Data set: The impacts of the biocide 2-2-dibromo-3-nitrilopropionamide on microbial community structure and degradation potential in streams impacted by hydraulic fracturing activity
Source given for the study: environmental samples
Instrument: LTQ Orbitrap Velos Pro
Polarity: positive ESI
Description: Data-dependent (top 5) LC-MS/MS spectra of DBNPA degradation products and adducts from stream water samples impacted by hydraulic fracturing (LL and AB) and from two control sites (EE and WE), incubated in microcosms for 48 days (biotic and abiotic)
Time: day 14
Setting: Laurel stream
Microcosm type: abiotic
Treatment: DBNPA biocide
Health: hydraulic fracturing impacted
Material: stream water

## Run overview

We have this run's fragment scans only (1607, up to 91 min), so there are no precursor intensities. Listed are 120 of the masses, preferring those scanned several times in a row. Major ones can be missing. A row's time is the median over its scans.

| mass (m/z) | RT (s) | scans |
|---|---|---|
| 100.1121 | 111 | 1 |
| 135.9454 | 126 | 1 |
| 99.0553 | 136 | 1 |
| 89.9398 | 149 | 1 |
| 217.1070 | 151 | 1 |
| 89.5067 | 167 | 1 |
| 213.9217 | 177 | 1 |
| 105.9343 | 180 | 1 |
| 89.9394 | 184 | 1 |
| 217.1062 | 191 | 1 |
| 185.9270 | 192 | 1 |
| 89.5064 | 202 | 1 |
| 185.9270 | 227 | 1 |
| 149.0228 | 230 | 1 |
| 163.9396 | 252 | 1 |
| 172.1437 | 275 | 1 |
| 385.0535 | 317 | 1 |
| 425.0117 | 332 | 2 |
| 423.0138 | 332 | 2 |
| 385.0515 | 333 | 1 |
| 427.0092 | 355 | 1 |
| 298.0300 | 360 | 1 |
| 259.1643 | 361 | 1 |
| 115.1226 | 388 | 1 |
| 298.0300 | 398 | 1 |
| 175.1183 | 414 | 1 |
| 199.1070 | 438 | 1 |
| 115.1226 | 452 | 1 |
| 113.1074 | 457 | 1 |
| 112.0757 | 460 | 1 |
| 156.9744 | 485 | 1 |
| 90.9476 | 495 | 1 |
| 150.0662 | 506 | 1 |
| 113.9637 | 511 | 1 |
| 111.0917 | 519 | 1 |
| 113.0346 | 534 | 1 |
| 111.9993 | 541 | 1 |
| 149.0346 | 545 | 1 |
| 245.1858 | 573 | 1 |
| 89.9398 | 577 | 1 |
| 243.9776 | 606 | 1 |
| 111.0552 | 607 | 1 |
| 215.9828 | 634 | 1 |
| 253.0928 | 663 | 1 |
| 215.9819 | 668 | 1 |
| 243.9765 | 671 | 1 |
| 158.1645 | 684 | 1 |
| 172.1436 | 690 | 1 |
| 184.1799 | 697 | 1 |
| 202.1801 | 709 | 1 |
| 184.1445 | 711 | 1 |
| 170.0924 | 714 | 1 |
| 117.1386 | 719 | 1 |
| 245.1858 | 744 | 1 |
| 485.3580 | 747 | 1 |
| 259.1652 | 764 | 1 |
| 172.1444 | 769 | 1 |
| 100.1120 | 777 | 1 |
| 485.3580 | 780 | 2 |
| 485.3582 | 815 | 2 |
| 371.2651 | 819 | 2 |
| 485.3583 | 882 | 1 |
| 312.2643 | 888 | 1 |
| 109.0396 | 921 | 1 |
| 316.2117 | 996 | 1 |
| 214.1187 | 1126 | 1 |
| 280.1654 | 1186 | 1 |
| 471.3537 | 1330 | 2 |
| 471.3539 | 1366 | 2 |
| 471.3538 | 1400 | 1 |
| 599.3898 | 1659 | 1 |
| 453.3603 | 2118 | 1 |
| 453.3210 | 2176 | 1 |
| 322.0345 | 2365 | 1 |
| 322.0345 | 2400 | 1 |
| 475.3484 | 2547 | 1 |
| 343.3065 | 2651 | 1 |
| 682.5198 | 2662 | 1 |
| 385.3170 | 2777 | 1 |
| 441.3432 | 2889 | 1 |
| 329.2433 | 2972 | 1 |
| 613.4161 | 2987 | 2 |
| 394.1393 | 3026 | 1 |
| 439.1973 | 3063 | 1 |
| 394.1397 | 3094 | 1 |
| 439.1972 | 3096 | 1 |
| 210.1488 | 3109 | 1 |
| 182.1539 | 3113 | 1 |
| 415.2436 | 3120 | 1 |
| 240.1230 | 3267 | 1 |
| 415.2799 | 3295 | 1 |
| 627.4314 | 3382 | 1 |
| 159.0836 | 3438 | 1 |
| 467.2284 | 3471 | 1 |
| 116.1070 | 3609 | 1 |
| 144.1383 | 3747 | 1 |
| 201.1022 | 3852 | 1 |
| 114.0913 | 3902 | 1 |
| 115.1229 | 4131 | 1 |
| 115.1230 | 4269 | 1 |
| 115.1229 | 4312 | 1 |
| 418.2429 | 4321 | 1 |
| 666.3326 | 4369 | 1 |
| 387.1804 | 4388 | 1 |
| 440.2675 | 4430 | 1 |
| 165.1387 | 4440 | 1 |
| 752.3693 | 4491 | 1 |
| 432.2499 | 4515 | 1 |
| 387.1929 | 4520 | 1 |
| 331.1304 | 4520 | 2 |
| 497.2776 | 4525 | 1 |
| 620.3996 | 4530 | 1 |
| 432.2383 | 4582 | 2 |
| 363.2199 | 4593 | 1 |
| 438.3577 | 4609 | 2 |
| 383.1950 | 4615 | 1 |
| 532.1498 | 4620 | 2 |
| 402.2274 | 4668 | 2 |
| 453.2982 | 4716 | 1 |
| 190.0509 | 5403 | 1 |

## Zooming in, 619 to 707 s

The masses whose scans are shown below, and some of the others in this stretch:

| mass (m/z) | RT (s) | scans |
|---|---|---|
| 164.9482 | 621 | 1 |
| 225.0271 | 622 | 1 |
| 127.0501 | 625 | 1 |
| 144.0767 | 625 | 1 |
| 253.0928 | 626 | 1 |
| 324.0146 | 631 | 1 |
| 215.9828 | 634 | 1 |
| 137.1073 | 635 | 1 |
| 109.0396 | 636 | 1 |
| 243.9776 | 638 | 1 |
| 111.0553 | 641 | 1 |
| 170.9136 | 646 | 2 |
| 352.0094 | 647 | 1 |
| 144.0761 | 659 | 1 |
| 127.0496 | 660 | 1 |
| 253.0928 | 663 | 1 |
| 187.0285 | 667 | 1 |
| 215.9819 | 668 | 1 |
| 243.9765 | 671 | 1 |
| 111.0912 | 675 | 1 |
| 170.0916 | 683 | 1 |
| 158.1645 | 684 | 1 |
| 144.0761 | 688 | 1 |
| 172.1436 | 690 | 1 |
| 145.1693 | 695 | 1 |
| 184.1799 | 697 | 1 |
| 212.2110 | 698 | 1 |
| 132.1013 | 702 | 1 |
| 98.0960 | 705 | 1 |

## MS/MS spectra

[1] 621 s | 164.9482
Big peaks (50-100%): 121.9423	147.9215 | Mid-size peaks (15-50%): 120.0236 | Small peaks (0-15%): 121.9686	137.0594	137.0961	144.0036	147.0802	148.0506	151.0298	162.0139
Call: Likely inorganic or metal-containing ion. (p = 0.80)

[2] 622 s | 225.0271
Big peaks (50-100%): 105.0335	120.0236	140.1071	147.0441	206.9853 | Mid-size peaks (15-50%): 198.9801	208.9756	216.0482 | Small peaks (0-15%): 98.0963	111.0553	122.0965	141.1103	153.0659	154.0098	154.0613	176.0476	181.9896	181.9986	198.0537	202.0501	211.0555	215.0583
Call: Small ions: 111.0553 C5H7N2O+.

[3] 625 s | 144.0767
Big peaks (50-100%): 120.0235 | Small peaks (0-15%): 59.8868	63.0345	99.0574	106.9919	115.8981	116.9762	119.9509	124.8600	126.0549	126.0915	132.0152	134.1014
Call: Tentative composition C5H10N3O2+. Some main peaks are unassigned, so the spectrum may be mixed.

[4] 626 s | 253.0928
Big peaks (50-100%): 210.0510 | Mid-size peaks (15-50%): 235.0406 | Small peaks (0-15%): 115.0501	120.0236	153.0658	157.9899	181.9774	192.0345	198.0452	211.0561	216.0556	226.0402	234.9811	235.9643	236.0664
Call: Likely formula C10H12N4O4 ([M+H]+, ion C10H13N4O4+). (p = 0.74).
Peak assignments: m/z 210.0510 C8H8N3O4+; m/z 153.0658 C7H9N2O2+

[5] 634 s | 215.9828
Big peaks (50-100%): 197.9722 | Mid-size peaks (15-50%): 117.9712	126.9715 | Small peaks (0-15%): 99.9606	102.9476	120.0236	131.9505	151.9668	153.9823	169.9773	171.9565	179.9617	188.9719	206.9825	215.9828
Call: Likely inorganic or metal-containing ion. (p = 0.80)

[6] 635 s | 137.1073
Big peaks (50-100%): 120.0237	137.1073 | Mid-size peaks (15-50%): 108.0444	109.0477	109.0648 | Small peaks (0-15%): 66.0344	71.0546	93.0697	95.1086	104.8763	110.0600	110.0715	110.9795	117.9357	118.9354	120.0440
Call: Tentative composition C8H13N2+. Some main peaks are unassigned, so the spectrum may be mixed.

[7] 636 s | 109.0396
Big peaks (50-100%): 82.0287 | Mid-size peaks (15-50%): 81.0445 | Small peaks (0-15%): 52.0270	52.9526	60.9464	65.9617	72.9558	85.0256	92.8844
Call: Likely formula C5H4N2O ([M+H]+, ion C5H5N2O+). (p = 0.92).
Peak assignments: m/z 82.0287 C4H4NO+; m/z 81.0445 C4H5N2+

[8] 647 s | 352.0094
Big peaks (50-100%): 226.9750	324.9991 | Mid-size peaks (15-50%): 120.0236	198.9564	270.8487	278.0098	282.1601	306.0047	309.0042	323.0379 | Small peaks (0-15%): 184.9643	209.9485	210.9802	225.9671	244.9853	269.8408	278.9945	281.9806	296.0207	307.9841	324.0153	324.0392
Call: Mass differences fit HCN to 324.9991, HNCO to 309.0042, CH2O2 to 306.0047, C2H2O3 to 278.0098.

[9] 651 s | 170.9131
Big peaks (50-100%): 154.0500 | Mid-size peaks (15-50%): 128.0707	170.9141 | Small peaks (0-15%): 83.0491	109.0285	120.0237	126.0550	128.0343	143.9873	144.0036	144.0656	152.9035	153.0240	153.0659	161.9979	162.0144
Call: Likely inorganic or metal-containing ion. This scan alone may not settle the call. (p = 0.78)

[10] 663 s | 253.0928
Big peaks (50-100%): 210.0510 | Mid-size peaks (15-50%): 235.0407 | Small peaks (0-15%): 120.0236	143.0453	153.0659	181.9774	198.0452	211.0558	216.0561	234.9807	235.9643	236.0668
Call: Likely formula C10H12N4O4 ([M+H]+, ion C10H13N4O4+). (p = 0.74).
Peak assignments: m/z 210.0510 C8H8N3O4+; m/z 153.0659 C7H9N2O2+

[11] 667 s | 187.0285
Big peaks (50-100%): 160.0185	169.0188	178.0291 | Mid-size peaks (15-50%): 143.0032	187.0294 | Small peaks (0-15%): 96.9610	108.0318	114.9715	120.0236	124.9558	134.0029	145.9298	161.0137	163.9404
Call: Mass differences fit H2O to 169.0188, HCN to 160.0185.

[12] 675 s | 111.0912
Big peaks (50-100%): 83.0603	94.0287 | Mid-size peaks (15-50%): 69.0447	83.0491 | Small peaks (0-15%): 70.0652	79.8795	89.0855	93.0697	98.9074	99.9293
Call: The ion is C6H11N2+. Some main peaks are unassigned, so the spectrum may be mixed.

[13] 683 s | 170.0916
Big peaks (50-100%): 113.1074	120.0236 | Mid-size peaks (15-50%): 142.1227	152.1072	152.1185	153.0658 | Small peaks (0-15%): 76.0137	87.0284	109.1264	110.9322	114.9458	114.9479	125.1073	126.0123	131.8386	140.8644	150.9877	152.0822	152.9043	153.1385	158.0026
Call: Tentative composition C7H12N3O2+. This scan alone may not settle the call. Some main peaks are unassigned, so the spectrum may be mixed.

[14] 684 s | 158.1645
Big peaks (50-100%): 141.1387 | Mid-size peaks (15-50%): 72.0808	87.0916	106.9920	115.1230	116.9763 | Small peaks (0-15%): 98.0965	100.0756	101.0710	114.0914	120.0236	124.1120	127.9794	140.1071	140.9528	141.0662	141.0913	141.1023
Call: Likely formula C8H19N3 ([M+H]+, ion C8H20N3+). (p = 0.94).
Peak assignments: m/z 141.1387 C8H17N2+; m/z 115.1230 C6H15N2+; m/z 98.0965 C6H12N+; m/z 87.0916 C4H11N2+; m/z 72.0808 C4H10N+
Ranked candidates for C8H19N3 [M+H]+: 1,4,7-Triazacycloundecane, C1CCNCCNCCNC1 (0.09); N=CCCCNCCCCN (in silico) (0.05); other (0.86)

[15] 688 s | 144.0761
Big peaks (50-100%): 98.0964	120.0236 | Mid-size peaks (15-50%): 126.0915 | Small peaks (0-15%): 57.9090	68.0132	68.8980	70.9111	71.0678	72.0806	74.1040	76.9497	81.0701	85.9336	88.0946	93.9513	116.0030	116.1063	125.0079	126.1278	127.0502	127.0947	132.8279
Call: Tentative composition C5H10N3O2+. Another ion of the same compound would help confirm this. Some main peaks are unassigned, so the spectrum may be mixed.

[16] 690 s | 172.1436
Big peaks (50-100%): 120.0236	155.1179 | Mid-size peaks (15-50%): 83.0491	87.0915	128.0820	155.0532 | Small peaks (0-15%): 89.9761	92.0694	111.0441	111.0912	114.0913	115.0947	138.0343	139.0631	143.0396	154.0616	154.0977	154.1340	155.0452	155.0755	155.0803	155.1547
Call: Tentative composition C8H18N3O+. This spectrum alone may not be enough to confirm it. (p = 0.65).
Peak assignments: m/z 155.1179 C8H15N2O+; m/z 154.1340 C8H16N3+; m/z 128.0820 C5H10N3O+; m/z 114.0913 C6H12NO+; m/z 111.0912 C6H11N2+; m/z 87.0915 C4H11N2+; m/z 83.0491 C5H7O+

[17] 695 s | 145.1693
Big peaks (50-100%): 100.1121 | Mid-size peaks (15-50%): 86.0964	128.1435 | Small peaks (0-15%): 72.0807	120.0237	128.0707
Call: Likely formula C8H20N2 ([M+H]+, ion C8H21N2+). (p = 0.97). Class: Organonitrogen compounds.
Peak assignments: m/z 128.1435 C8H18N+; m/z 100.1121 C6H14N+; m/z 86.0964 C5H12N+

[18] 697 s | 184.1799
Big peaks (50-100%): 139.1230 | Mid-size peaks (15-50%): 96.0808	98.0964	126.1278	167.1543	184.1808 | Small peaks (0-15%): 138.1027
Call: Likely formula C10H21N3 ([M+H]+, ion C10H22N3+). (p = 0.72).
Peak assignments: m/z 184.1808 C10H22N3+ precursor; m/z 167.1543 C10H19N2+; m/z 139.1230 C8H15N2+; m/z 126.1278 C8H16N+; m/z 98.0964 C6H12N+; m/z 96.0808 C6H10N+

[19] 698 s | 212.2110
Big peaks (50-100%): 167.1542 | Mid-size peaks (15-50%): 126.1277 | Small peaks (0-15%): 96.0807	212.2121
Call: Likely formula C12H25N3 ([M+H]+, ion C12H26N3+). (p = 0.97).
Peak assignments: m/z 212.2121 C12H26N3+ precursor; m/z 167.1542 C10H19N2+; m/z 126.1277 C8H16N+; m/z 96.0807 C6H10N+

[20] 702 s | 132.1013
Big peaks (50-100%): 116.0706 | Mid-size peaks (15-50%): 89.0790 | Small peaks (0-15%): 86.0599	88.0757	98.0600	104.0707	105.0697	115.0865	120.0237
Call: Likely formula C6H13NO2 ([M+H]+, ion C6H14NO2+). (p = 0.79).
Peak assignments: m/z 116.0706 C5H10NO2+; m/z 104.0707 C4H10NO2+; m/z 88.0757 C4H10NO+

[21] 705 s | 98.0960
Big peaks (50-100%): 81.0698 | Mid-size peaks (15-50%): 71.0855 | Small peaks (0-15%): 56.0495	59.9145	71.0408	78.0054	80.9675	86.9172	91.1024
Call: The ion is C6H12N+. (p = 0.96).
Peak assignments: m/z 81.0698 C6H9+; m/z 71.0855 C5H11+; m/z 56.0495 C3H6N+

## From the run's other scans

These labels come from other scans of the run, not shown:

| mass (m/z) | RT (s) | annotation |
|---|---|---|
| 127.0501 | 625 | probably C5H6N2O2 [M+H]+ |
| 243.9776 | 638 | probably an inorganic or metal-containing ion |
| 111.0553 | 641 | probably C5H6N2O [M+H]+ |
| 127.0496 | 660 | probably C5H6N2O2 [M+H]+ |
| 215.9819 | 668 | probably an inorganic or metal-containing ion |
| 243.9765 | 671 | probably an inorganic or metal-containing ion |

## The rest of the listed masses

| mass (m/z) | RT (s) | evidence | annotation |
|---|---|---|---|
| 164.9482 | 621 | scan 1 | probably an inorganic or metal-containing ion |
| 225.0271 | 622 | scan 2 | unassigned |
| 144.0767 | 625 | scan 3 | tentatively C5H10N3O2+ (the spectrum may be mixed) |
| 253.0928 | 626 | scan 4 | probably C10H12N4O4 [M+H]+ |
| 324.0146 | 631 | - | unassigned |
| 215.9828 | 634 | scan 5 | probably an inorganic or metal-containing ion |
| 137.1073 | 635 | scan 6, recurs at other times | tentatively C8H13N2+ (the spectrum may be mixed) (perhaps background, or a peak's tail) |
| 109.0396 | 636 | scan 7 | probably C5H4N2O [M+H]+ |
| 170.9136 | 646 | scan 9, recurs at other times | probably an inorganic or metal-containing ion (perhaps background, or a peak's tail) |
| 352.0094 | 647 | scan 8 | unassigned |
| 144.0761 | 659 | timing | probably [M+NH4]+ of the molecule that gives 127.0496 (C5H6N2O2) |
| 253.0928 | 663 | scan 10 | probably C10H12N4O4 [M+H]+ |
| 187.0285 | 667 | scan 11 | unassigned |
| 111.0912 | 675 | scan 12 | probably C6H11N2+ (the spectrum may be mixed) |
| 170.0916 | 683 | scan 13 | tentatively C7H12N3O2+ (the spectrum may be mixed) |
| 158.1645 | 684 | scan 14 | probably C8H19N3 [M+H]+ |
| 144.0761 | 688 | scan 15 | tentatively C5H10N3O2+ (the spectrum may be mixed) |
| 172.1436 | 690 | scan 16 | tentatively C8H18N3O+ |
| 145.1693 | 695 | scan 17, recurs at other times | probably C8H20N2 [M+H]+ (perhaps background, or a peak's tail) |
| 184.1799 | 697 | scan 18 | probably C10H21N3 [M+H]+ |
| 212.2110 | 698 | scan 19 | probably C12H25N3 [M+H]+ |
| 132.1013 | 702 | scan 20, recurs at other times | probably C6H13NO2 [M+H]+ (perhaps background, or a peak's tail) |
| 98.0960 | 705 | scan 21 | C6H12N+ |

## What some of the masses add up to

- At 660 s, 2 masses probably come from one molecule, C5H6N2O2: 127.0496 [M+H]+ and 144.0761 [M+NH4]+.